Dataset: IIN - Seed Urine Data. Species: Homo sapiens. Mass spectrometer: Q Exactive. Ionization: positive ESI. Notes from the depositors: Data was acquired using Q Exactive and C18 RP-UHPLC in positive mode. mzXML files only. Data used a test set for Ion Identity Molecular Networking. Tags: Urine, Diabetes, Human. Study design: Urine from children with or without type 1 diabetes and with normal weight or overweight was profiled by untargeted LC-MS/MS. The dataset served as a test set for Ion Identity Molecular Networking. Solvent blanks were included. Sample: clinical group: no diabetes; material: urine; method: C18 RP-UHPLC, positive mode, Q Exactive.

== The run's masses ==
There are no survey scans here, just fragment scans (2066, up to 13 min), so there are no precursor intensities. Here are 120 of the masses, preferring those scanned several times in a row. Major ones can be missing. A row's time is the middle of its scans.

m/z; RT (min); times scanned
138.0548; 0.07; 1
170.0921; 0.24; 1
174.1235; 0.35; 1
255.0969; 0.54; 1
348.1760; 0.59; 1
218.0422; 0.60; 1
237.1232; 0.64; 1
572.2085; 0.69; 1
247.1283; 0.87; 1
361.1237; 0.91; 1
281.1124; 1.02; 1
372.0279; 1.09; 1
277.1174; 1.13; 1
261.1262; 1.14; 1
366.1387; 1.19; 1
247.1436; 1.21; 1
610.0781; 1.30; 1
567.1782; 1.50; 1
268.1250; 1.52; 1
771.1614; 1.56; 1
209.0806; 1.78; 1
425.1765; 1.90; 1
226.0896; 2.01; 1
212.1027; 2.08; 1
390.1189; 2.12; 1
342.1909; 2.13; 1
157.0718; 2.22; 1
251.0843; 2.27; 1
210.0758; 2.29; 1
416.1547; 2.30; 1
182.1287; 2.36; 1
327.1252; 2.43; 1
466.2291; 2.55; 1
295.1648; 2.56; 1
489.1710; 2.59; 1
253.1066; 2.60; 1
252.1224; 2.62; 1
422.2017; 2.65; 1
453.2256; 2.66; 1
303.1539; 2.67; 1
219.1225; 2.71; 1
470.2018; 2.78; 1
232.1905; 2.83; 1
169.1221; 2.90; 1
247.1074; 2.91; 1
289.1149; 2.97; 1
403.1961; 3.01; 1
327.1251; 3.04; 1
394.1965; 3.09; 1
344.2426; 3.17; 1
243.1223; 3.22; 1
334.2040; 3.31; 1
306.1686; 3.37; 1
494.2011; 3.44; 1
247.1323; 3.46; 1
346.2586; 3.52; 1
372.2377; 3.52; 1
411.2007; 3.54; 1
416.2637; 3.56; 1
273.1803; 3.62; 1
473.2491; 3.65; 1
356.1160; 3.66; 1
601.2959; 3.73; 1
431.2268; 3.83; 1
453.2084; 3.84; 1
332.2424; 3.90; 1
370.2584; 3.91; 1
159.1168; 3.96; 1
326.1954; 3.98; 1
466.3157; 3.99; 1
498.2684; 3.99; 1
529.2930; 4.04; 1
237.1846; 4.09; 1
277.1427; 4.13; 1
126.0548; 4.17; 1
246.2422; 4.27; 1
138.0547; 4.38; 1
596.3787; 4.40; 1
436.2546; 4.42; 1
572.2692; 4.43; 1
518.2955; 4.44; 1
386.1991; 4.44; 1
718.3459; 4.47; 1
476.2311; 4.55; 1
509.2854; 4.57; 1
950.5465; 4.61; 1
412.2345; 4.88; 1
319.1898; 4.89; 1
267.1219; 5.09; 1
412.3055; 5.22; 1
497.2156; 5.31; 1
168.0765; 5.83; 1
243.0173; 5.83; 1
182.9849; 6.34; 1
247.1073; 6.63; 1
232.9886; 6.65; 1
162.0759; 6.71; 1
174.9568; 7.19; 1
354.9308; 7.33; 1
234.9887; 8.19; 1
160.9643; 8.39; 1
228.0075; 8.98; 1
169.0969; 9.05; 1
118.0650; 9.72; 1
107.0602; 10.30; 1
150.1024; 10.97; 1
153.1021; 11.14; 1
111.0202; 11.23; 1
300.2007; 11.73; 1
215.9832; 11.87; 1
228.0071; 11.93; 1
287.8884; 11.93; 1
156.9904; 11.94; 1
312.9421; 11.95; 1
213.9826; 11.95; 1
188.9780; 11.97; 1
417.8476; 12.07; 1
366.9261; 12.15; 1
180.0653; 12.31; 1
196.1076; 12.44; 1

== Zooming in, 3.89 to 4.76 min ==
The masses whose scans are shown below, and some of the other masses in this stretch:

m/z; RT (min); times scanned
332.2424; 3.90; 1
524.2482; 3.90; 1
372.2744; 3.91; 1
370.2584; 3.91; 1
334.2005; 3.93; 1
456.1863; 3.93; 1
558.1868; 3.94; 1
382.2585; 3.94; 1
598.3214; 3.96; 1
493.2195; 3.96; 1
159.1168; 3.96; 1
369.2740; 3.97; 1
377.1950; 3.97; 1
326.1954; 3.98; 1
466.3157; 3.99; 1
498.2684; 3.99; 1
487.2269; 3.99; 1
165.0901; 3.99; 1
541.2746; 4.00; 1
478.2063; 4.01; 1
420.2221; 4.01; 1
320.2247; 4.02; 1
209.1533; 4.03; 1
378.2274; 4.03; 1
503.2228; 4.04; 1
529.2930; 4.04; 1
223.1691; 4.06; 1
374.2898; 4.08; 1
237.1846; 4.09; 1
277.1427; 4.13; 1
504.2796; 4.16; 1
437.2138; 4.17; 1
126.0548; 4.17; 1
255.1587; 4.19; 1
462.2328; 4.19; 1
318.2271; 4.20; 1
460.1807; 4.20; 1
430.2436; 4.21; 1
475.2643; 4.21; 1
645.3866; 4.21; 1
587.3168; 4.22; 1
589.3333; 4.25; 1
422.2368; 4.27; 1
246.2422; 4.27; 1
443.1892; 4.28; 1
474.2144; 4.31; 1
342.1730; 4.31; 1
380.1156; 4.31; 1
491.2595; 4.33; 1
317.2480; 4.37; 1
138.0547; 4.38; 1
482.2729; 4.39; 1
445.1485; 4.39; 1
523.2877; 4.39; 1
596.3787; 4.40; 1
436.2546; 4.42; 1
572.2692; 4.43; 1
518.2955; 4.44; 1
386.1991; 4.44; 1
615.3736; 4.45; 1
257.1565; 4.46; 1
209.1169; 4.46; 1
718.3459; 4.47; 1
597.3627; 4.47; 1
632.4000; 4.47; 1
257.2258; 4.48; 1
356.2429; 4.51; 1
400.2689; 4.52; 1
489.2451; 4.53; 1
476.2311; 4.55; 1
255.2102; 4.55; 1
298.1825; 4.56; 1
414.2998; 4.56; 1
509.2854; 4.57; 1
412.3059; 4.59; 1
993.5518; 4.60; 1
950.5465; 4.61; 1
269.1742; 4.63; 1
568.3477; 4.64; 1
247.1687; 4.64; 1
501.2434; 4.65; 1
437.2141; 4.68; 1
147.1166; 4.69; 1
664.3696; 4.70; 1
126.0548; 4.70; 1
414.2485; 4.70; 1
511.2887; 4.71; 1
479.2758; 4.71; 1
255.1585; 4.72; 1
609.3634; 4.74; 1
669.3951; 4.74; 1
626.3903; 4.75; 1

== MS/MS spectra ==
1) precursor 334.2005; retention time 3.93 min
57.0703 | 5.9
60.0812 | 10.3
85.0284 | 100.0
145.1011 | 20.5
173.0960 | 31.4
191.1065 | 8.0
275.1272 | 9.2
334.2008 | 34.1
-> A weak lead: CAR 12:5, C19H27NO4, [M+H]+.
Peak formulas, by exact mass:
  57.0703 C4H9+
  60.0812 C3H10N+
  85.0284 C4H5O2+
  145.1011 C11H13+
  173.0960 C12H13O+
  191.1065 C12H15O2+
  275.1272 C16H19O4+ (loss of C3H9N)
  334.2008 C19H28NO4+ precursor

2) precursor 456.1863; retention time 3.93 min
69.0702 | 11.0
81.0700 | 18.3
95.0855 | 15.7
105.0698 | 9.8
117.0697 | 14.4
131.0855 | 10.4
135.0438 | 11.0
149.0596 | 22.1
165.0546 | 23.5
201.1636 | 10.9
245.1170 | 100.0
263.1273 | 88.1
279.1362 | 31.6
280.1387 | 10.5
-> Ion C21H30NO10+, likely [M+NH4]+ of C21H26O10; structure open.
Peak formulas, by exact mass:
  69.0702 C5H9+
  81.0700 C6H9+
  95.0855 C7H11+
  105.0698 C8H9+
  117.0697 C9H9+
  131.0855 C10H11+
  135.0438 C8H7O2+
  149.0596 C9H9O2+
  165.0546 C9H9O3+
  201.1636 C15H21+
  245.1170 C15H17O3+
  263.1273 C15H19O4+

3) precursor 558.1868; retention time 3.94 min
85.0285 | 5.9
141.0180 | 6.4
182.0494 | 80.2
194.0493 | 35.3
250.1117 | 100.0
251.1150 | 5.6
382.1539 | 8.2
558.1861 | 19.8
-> Ion C22H32N5O10S+, likely [M+H]+ of C22H31N5O10S; structure open. Likely class: Purine nucleosides.
Peak formulas, by exact mass:
  85.0285 C4H5O2+
  141.0180 C6H5O4+
  182.0494 C6H8N5S+
  194.0493 C7H8N5S+
  250.1117 C11H16N5S+
  382.1539 C16H24N5O4S+
  558.1861 C22H32N5O10S+ precursor

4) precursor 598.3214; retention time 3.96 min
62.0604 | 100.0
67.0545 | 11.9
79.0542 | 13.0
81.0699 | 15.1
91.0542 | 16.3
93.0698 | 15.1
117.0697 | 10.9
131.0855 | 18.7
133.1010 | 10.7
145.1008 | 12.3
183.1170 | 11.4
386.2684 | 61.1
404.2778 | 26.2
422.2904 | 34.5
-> Formula candidates: C30H48NO11+, score 0.75. Assuming C30H48NO11+: fragments: 422.2904 C24H40NO5+, 404.2778 C24H38NO4+, 386.2684 C24H36NO3+, 183.1170 C14H15+, 145.1008 C11H13+, 133.1010 C10H13+, 131.0855 C10H11+, 117.0697 C9H9+, 93.0698 C7H9+, 91.0542 C7H7+, 81.0699 C6H9+, 79.0542 C6H7+, 67.0545 C5H7+. Neutral losses: C6H8O6 to 422.2904.

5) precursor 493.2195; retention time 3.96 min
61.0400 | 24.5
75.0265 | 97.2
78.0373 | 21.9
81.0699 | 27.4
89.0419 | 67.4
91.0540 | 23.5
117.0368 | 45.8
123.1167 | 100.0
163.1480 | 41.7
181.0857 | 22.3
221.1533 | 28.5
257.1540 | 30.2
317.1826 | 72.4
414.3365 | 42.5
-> Low-mass fragments fit 163.1480 C12H19+, 123.1167 C9H15+, 91.0540 C7H7+, 81.0699 C6H9+. Often a marker: 91.0540 (benzyl or tropylium); isomers are possible.

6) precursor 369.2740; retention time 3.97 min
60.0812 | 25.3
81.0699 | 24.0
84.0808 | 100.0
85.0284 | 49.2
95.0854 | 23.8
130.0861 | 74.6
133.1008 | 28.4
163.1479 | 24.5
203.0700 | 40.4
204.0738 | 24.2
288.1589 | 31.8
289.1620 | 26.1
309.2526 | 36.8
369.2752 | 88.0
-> The ion is C20H37N2O4+.
Peak formulas, by exact mass:
  60.0812 C3H10N+
  81.0699 C6H9+
  84.0808 C5H10N+
  85.0284 C4H5O2+
  95.0854 C7H11+
  130.0861 C6H12NO2+
  133.1008 C10H13+
  163.1479 C12H19+
  203.0700 C12H11O3+
  309.2526 C18H33N2O2+ (loss of C2H4O2)
  369.2752 C20H37N2O4+ precursor

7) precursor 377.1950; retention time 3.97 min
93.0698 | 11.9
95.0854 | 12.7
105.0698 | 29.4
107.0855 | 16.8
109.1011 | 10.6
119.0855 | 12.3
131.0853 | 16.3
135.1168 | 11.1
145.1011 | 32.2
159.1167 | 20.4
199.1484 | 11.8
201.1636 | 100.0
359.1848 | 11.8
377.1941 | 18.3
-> The ion is C21H29O6+.
Peak formulas, by exact mass:
  93.0698 C7H9+
  95.0854 C7H11+
  105.0698 C8H9+
  107.0855 C8H11+
  109.1011 C8H13+
  119.0855 C9H11+
  131.0853 C10H11+
  135.1168 C10H15+
  145.1011 C11H13+
  159.1167 C12H15+
  199.1484 C15H19+
  201.1636 C15H21+
  359.1848 C21H27O5+ (loss of H2O)
  377.1941 C21H29O6+ precursor

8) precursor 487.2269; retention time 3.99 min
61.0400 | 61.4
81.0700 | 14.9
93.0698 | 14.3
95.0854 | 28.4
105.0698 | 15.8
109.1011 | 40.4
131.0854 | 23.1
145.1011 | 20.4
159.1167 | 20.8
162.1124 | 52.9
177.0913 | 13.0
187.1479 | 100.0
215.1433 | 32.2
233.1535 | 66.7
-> Formula candidates: C22H35N2O10+, score 0.21. Low-mass fragments fit 162.1124 C7H16NO3+, 159.1167 C12H15+, 145.1011 C11H13+, 131.0854 C10H11+, 109.1011 C8H13+, 105.0698 C8H9+, 95.0854 C7H11+, 93.0698 C7H9+, 81.0700 C6H9+.

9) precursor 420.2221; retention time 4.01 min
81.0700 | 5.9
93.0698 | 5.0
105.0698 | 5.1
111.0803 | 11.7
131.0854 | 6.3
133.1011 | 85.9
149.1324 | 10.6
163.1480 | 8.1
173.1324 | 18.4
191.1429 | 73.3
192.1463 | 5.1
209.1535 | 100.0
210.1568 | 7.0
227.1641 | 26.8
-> Ion C19H34NO9+, likely [M+NH4]+ of C19H30O9; structure open.
Peak formulas, by exact mass:
  81.0700 C6H9+
  93.0698 C7H9+
  105.0698 C8H9+
  111.0803 C7H11O+
  131.0854 C10H11+
  133.1011 C10H13+
  149.1324 C11H17+
  163.1480 C12H19+
  173.1324 C13H17+
  191.1429 C13H19O+
  209.1535 C13H21O2+
  227.1641 C13H23O3+

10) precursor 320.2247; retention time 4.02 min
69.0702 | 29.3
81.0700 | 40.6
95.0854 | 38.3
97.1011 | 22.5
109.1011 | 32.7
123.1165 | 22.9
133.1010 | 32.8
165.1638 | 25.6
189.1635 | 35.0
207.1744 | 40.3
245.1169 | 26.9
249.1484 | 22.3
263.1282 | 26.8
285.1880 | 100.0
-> Ion C16H34NO3S+, likely [M+NH4]+ of C16H30O3S; structure open.
Peak formulas, by exact mass:
  69.0702 C5H9+
  81.0700 C6H9+
  95.0854 C7H11+
  97.1011 C7H13+
  109.1011 C8H13+
  123.1165 C9H15+
  133.1010 C10H13+
  165.1638 C12H21+
  189.1635 C14H21+
  207.1744 C14H23O+
  285.1880 C16H29O2S+ (loss of H2O + NH3)

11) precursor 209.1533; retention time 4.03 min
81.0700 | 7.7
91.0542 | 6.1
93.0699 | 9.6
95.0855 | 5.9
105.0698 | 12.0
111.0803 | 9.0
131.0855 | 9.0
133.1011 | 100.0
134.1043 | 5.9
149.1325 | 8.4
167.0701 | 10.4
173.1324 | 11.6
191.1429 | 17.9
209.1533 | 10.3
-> The ion is C13H21O2+.
Peak formulas, by exact mass:
  81.0700 C6H9+
  91.0542 C7H7+
  93.0699 C7H9+
  95.0855 C7H11+
  105.0698 C8H9+
  111.0803 C7H11O+ (loss of C6H10O)
  131.0855 C10H11+
  133.1011 C10H13+ (loss of C3H8O2)
  149.1325 C11H17+ (loss of C2H4O2)
  173.1324 C13H17+ (loss of 2 H2O)
  191.1429 C13H19O+ (loss of H2O)
  209.1533 C13H21O2+ precursor

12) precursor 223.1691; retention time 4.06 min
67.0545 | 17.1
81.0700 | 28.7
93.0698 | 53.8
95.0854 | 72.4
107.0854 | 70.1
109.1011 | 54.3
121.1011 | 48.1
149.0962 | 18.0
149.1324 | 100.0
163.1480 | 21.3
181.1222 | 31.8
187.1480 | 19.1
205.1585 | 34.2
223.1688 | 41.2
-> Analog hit: Walleminone | C=C1CC(O)C(O)C(C)C(=O)CC2C1CC2(C)C | [M+H-H2O]+ | delta -12.0000 | -C. That gives C14H23O2+. The link is tentative.
Peak formulas, by exact mass:
  67.0545 C5H7+
  81.0700 C6H9+
  93.0698 C7H9+
  95.0854 C7H11+
  107.0854 C8H11+
  109.1011 C8H13+
  121.1011 C9H13+
  149.0962 C10H13O+ (loss of C4H10O)
  149.1324 C11H17+ (loss of C3H6O2)
  163.1480 C12H19+ (loss of C2H4O2)
  187.1480 C14H19+ (loss of 2 H2O)
  205.1585 C14H21O+ (loss of H2O)
  223.1688 C14H23O2+ precursor

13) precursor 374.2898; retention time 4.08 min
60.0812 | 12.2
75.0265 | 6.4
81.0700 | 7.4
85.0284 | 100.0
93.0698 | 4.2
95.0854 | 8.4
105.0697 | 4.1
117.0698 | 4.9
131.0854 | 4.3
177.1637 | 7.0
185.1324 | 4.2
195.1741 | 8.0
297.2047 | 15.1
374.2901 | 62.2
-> [M+H]+ of CAR 13:0;O, C20H39NO5 (rule-based lipid annotation).
Peak formulas, by exact mass:
  60.0812 C3H10N+
  81.0700 C6H9+
  85.0284 C4H5O2+
  93.0698 C7H9+
  95.0854 C7H11+
  105.0697 C8H9+
  117.0698 C9H9+
  131.0854 C10H11+
  177.1637 C13H21+
  185.1324 C14H17+
  195.1741 C13H23O+
  297.2047 C17H29O4+
  374.2901 C20H40NO5+ precursor

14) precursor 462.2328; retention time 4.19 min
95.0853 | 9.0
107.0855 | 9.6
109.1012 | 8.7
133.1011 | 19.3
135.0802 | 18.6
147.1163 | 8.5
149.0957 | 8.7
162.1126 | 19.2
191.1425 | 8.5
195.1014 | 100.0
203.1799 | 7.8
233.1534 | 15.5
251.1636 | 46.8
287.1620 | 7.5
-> Ion formula probably C21H36NO10+.
Peak formulas, by exact mass:
  95.0853 C7H11+
  107.0855 C8H11+
  109.1012 C8H13+
  133.1011 C10H13+
  135.0802 C9H11O+
  147.1163 C11H15+
  149.0957 C10H13O+
  162.1126 C7H16NO3+
  191.1425 C13H19O+
  195.1014 C11H15O3+
  203.1799 C15H23+
  233.1534 C15H21O2+
  251.1636 C15H23O3+

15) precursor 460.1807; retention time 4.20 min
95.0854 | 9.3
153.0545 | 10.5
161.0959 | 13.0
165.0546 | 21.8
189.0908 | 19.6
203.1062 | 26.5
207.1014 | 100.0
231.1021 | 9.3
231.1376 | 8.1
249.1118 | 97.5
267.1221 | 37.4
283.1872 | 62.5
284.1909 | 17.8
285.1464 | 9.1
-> Ion C20H30NO11+, likely [M+NH4]+ of C20H26O11; structure open.
Peak formulas, by exact mass:
  95.0854 C7H11+
  153.0545 C8H9O3+
  161.0959 C11H13O+
  165.0546 C9H9O3+
  189.0908 C12H13O2+
  203.1062 C13H15O2+
  207.1014 C12H15O3+
  231.1021 C14H15O3+
  231.1376 C15H19O2+
  249.1118 C14H17O4+
  267.1221 C14H19O5+

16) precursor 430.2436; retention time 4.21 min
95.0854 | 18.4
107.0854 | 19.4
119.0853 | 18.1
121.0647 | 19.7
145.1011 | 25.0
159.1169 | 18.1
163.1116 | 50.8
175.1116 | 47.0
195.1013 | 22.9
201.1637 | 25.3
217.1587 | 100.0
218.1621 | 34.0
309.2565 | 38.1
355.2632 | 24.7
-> Ion C21H36NO8+, likely [M+NH4]+ of C21H32O8; structure open. This scan alone may not settle the call.
Peak formulas, by exact mass:
  95.0854 C7H11+
  107.0854 C8H11+
  119.0853 C9H11+
  121.0647 C8H9O+
  145.1011 C11H13+
  159.1169 C12H15+
  163.1116 C11H15O+
  175.1116 C12H15O+
  195.1013 C11H15O3+
  201.1637 C15H21+
  217.1587 C15H21O+

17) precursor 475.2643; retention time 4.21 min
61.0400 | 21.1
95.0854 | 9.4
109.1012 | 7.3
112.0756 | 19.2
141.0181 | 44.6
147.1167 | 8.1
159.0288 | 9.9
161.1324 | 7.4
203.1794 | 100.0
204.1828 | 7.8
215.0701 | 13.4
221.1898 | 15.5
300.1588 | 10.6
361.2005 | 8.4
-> Ion formula probably C22H39N2O9+. Another ion of the same compound would help confirm this.
Peak formulas, by exact mass:
  95.0854 C7H11+
  109.1012 C8H13+
  112.0756 C6H10NO+
  141.0181 C6H5O4+
  147.1167 C11H15+
  159.0288 C6H7O5+
  161.1324 C12H17+
  203.1794 C15H23+
  215.0701 C13H11O3+
  221.1898 C15H25O+
  361.2005 C21H29O5+

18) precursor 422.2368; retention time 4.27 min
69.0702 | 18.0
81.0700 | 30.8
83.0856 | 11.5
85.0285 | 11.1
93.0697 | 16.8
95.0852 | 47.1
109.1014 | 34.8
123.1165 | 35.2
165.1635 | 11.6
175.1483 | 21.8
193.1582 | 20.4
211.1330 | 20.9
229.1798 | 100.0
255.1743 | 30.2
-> Formula candidates: C19H36NO9+, score 0.51. The first would be C19H32O9 as [M+NH4]+. Assuming C19H36NO9+: assigned ions: 255.1743 C18H23O+, 229.1798 C13H25O3+, 211.1330 C12H19O3+, 193.1582 C13H21O+, 175.1483 C13H19+, 165.1635 C12H21+, 123.1165 C9H15+, 109.1014 C8H13+, 95.0852 C7H11+, 93.0697 C7H9+, 85.0285 C4H5O2+, 83.0856 C6H11+, 81.0700 C6H9+, 69.0702 C5H9+.

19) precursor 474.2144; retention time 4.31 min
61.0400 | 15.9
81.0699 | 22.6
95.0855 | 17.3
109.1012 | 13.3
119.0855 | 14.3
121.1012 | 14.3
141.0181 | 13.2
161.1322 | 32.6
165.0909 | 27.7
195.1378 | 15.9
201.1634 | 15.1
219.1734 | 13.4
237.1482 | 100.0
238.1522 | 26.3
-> Low-mass fragments fit 161.1322 C12H17+, 121.1012 C9H13+, 119.0855 C9H11+, 109.1012 C8H13+, 95.0855 C7H11+, 81.0699 C6H9+.

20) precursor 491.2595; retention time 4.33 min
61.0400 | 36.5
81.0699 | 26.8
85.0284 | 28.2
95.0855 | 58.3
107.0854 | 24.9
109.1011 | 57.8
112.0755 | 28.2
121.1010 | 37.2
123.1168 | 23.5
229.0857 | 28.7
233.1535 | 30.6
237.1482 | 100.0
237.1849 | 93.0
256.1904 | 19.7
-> Formula candidates: C22H39N2O10+, score 0.64. Assuming C22H39N2O10+: peaks explained: 256.1904 C14H26NO3+, 237.1849 C15H25O2+, 237.1482 C14H21O3+, 233.1535 C15H21O2+, 229.0857 C14H13O3+, 123.1168 C9H15+, 121.1010 C9H13+, 112.0755 C6H10NO+, 109.1011 C8H13+, 107.0854 C8H11+, 95.0855 C7H11+, 85.0284 C4H5O2+, 81.0699 C6H9+.

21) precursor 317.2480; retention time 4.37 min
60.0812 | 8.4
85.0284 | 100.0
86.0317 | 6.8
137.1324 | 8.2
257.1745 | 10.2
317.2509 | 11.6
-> Formula candidates: C21H33O2+, score 0.28. Low-mass fragments fit 137.1324 C10H17+, 85.0284 C4H5O2+, 60.0812 C3H10N+. Often a marker: 85.0284 (the acylcarnitine marker); isomers are possible.

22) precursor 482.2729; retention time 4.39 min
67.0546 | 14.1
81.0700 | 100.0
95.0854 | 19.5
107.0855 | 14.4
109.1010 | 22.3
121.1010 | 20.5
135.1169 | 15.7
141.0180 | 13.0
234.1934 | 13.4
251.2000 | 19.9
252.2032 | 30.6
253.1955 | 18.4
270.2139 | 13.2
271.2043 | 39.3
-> Low-mass fragments fit 135.1169 C10H15+, 121.1010 C9H13+, 109.1010 C8H13+, 107.0855 C8H11+, 95.0854 C7H11+, 81.0700 C6H9+, 67.0546 C5H7+.

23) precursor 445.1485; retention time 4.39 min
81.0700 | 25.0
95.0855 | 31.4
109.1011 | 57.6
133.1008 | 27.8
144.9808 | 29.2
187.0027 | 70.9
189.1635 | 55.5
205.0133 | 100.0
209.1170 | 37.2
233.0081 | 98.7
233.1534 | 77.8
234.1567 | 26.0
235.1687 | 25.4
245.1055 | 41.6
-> Ion formula probably C23H25O9+.
Peak formulas, by exact mass:
  81.0700 C6H9+
  95.0855 C7H11+
  109.1011 C8H13+
  133.1008 C10H13+
  209.1170 C12H17O3+
  233.1534 C15H21O2+

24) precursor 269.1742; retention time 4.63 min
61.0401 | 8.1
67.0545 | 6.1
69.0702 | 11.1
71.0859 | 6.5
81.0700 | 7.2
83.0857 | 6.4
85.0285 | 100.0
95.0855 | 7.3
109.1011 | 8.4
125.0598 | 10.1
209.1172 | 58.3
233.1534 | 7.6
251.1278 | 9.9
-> The ion is C15H25O4+.
Peak formulas, by exact mass:
  67.0545 C5H7+
  69.0702 C5H9+
  71.0859 C5H11+
  81.0700 C6H9+
  83.0857 C6H11+
  85.0285 C4H5O2+
  95.0855 C7H11+
  109.1011 C8H13+
  125.0598 C7H9O2+
  209.1172 C12H17O3+ (loss of C3H8O)
  233.1534 C15H21O2+ (loss of 2 H2O)

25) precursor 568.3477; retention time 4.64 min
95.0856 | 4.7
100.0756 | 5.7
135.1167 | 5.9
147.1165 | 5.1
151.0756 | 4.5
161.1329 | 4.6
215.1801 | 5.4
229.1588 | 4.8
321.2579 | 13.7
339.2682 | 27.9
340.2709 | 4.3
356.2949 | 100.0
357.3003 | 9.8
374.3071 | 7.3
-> Ion C30H50NO9+, likely [M+H]+ of C30H49NO9; structure open. Likely class: Steroids and steroid derivatives.
Peak formulas, by exact mass:
  95.0856 C7H11+
  100.0756 C5H10NO+
  135.1167 C10H15+
  147.1165 C11H15+
  151.0756 C9H11O2+
  161.1329 C12H17+
  215.1801 C16H23+
  229.1588 C16H21O+
  339.2682 C24H35O+
  356.2949 C24H38NO+
Possible structures for C30H49NO9 [M+H]+ (probability):
  CC(CCC(N)=O)C1CCC2C3CCC4CC(OC5OC(C(=O)O)C(O)C(O)C5O)CCC4(C)C3CC(O)C12C (in silico), p=20%
  other, p=80%

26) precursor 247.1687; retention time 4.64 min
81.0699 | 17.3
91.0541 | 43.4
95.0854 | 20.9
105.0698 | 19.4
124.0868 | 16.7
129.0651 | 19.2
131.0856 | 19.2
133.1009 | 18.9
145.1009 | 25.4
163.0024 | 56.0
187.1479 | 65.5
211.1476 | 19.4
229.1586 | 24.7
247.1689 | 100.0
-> The ion is C16H23O2+.
Peak formulas, by exact mass:
  81.0699 C6H9+
  91.0541 C7H7+
  95.0854 C7H11+
  105.0698 C8H9+
  131.0856 C10H11+
  133.1009 C10H13+
  145.1009 C11H13+
  187.1479 C14H19+ (loss of C2H4O2)
  211.1476 C16H19+ (loss of 2 H2O)
  229.1586 C16H21O+ (loss of H2O)
  247.1689 C16H23O2+ precursor

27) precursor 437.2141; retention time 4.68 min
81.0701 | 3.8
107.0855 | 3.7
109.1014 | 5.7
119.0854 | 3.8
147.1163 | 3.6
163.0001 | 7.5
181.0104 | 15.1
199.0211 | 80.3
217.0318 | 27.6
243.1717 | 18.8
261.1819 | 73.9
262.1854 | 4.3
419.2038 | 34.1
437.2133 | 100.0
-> Ion C21H34NaO8+, likely [M+Na]+ of C21H34O8; structure open.
Peak formulas, by exact mass:
  81.0701 C6H9+
  107.0855 C8H11+
  109.1014 C8H13+
  119.0854 C9H11+
  147.1163 C11H15+
  163.0001 C6H4NaO4+
  181.0104 C6H6NaO5+
  199.0211 C6H8NaO6+
  217.0318 C6H10NaO7+
  243.1717 C15H24NaO+
  261.1819 C15H26NaO2+
  419.2038 C21H32NaO7+ (loss of H2O)
  437.2133 C21H34NaO8+ precursor

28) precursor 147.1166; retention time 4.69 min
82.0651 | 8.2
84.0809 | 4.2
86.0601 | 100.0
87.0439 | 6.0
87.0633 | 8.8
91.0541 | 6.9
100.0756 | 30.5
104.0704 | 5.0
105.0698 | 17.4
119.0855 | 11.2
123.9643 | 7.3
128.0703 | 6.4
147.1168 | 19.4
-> Ion formula probably C11H15+. The call may need more than this one scan. Much of the strong signal is not assigned to this ion.

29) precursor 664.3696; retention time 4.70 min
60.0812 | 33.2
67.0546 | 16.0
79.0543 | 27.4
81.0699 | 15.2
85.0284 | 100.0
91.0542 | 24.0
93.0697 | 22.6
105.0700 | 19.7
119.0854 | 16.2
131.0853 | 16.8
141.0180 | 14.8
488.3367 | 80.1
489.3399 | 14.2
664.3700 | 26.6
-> Ion C35H54NO11+, likely [M+H]+ of C35H53NO11; structure open.
Peak formulas, by exact mass:
  60.0812 C3H10N+
  67.0546 C5H7+
  79.0543 C6H7+
  81.0699 C6H9+
  85.0284 C4H5O2+
  91.0542 C7H7+
  93.0697 C7H9+
  105.0700 C8H9+
  119.0854 C9H11+
  131.0853 C10H11+
  141.0180 C6H5O4+
  488.3367 C29H46NO5+
  664.3700 C35H54NO11+ precursor

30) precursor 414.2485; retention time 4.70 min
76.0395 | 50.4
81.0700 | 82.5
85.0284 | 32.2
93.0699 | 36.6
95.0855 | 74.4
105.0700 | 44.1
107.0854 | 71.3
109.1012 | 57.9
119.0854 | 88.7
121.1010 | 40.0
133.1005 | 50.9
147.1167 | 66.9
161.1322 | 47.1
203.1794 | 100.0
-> The ion is C21H36NO7+.
Peak formulas, by exact mass:
  81.0700 C6H9+
  85.0284 C4H5O2+
  93.0699 C7H9+
  95.0855 C7H11+
  105.0700 C8H9+
  107.0854 C8H11+
  109.1012 C8H13+
  119.0854 C9H11+
  121.1010 C9H13+
  133.1005 C10H13+
  147.1167 C11H15+
  161.1322 C12H17+
  203.1794 C15H23+

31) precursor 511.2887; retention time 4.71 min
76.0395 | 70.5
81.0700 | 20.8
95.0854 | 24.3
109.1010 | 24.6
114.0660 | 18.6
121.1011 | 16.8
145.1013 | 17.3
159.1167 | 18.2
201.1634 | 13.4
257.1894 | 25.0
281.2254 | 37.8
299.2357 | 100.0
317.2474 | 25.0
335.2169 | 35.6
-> Ion C27H43O9+, likely [M+H]+ of C27H42O9; structure open. Likely class: Steroids and steroid derivatives.
Peak formulas, by exact mass:
  81.0700 C6H9+
  95.0854 C7H11+
  109.1010 C8H13+
  121.1011 C9H13+
  145.1013 C11H13+
  159.1167 C12H15+
  201.1634 C15H21+
  257.1894 C18H25O+
  281.2254 C21H29+
  299.2357 C21H31O+
  317.2474 C21H33O2+

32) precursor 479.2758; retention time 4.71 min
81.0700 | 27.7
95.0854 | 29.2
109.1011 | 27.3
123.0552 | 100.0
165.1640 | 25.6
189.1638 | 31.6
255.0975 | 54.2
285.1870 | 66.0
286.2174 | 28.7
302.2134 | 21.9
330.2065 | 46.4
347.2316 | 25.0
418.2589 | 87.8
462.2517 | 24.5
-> Ion formula probably C25H39N2O7+. This scan alone may not settle the call.
Peak formulas, by exact mass:
  81.0700 C6H9+
  95.0854 C7H11+
  109.1011 C8H13+
  123.0552 C6H7N2O+
  165.1640 C12H21+
  189.1638 C14H21+
  255.0975 C11H15N2O5+
  286.2174 C19H28NO+
  330.2065 C20H28NO3+
  347.2316 C20H31N2O3+
  418.2589 C24H36NO5+ (loss of CH3NO2)

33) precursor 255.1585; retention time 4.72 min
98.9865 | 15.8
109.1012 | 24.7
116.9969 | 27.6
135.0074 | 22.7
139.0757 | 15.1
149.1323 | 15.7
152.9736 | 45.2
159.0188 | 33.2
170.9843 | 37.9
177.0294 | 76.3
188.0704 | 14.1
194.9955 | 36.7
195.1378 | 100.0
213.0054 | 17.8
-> Ion C14H23O4+, likely [M+H]+ of C14H22O4; structure open. Much of the strong signal is not assigned to this ion.

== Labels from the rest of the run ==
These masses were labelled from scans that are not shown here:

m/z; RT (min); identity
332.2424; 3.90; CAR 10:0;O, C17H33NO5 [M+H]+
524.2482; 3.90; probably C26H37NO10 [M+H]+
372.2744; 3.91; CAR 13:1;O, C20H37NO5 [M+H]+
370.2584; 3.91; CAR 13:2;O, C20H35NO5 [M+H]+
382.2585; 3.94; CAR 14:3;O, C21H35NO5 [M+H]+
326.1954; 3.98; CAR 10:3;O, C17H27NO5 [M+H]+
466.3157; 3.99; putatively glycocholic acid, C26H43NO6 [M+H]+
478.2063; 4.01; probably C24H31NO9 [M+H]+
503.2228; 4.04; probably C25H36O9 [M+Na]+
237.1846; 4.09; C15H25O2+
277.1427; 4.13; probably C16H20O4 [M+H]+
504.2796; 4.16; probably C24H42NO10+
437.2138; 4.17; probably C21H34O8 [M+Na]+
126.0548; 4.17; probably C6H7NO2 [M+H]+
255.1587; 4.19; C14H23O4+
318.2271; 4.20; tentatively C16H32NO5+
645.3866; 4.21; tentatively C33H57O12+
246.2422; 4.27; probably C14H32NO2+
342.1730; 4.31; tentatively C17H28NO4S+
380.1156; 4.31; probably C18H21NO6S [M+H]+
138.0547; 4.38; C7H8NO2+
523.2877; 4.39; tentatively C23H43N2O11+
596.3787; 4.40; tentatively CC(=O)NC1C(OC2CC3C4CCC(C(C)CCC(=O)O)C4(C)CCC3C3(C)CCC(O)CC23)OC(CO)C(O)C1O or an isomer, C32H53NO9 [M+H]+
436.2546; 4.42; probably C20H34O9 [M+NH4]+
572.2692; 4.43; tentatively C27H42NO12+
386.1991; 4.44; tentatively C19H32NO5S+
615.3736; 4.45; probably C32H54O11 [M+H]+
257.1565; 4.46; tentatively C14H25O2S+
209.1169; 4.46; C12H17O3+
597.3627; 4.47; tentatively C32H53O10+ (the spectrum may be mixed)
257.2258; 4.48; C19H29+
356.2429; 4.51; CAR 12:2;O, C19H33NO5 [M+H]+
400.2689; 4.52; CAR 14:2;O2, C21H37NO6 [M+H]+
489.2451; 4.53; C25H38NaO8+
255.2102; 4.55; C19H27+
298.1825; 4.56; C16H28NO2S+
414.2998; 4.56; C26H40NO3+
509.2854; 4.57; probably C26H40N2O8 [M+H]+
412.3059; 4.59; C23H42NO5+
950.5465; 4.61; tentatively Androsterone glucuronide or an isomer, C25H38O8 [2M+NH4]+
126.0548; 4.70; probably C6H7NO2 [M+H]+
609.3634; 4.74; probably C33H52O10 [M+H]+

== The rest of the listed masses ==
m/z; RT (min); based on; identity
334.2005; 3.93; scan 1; tentatively CAR 12:5, C19H27NO4 [M+H]+
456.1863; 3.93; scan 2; probably C21H26O10 [M+NH4]+
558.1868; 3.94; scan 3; probably C22H31N5O10S [M+H]+
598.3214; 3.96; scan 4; not assigned
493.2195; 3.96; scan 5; not assigned
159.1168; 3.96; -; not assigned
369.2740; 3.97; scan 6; C20H37N2O4+
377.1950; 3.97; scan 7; C21H29O6+
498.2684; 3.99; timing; probably [M+NH4]+ of the molecule that gives 503.2228 (C25H36O9)
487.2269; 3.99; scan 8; not assigned
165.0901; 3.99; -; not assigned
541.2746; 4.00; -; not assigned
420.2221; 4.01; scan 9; probably C19H30O9 [M+NH4]+
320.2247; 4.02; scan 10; probably C16H30O3S [M+NH4]+
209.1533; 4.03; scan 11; C13H21O2+
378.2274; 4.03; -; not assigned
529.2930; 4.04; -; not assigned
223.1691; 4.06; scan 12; C14H23O2+
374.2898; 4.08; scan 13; CAR 13:0;O, C20H39NO5 [M+H]+
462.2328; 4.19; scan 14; tentatively C21H36NO10+
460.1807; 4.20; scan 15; probably C20H26O11 [M+NH4]+
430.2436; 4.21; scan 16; probably C21H32O8 [M+NH4]+
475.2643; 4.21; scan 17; tentatively C22H39N2O9+
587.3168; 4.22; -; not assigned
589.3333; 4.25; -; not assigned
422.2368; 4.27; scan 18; not assigned
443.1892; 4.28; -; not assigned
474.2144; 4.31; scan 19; not assigned
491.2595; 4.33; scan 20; not assigned
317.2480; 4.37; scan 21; not assigned
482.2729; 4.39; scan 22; not assigned
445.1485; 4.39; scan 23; tentatively C23H25O9+
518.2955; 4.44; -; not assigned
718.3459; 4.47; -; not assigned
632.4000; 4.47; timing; probably [M+NH4]+ of the molecule that gives 615.3736 (C32H54O11)
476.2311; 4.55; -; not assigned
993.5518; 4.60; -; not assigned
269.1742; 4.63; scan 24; C15H25O4+
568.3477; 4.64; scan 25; probably C30H49NO9 [M+H]+
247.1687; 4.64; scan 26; C16H23O2+
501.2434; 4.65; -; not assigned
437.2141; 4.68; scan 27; probably C21H34O8 [M+Na]+
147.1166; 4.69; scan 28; tentatively C11H15+ (the spectrum may be mixed)
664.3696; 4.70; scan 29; probably C35H53NO11 [M+H]+
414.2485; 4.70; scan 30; C21H36NO7+
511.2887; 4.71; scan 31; probably C27H42O9 [M+H]+
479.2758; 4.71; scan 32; tentatively C25H39N2O7+
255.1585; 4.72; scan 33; probably C14H22O4 [M+H]+ (the spectrum may be mixed)
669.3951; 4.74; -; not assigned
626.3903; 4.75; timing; probably [M+NH4]+ of the molecule that gives 609.3634 (C33H52O10)

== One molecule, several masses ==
- At 4.04 min, 2 masses probably come from one molecule, C25H36O9: 503.2228 [M+Na]+ and 498.2684 [M+NH4]+.
- At 4.45 min, 2 masses probably come from one molecule, C32H54O11: 615.3736 [M+H]+ and 632.4000 [M+NH4]+.
- At 4.74 min, 2 masses probably come from one molecule, C33H52O10: 609.3634 [M+H]+ and 626.3903 [M+NH4]+.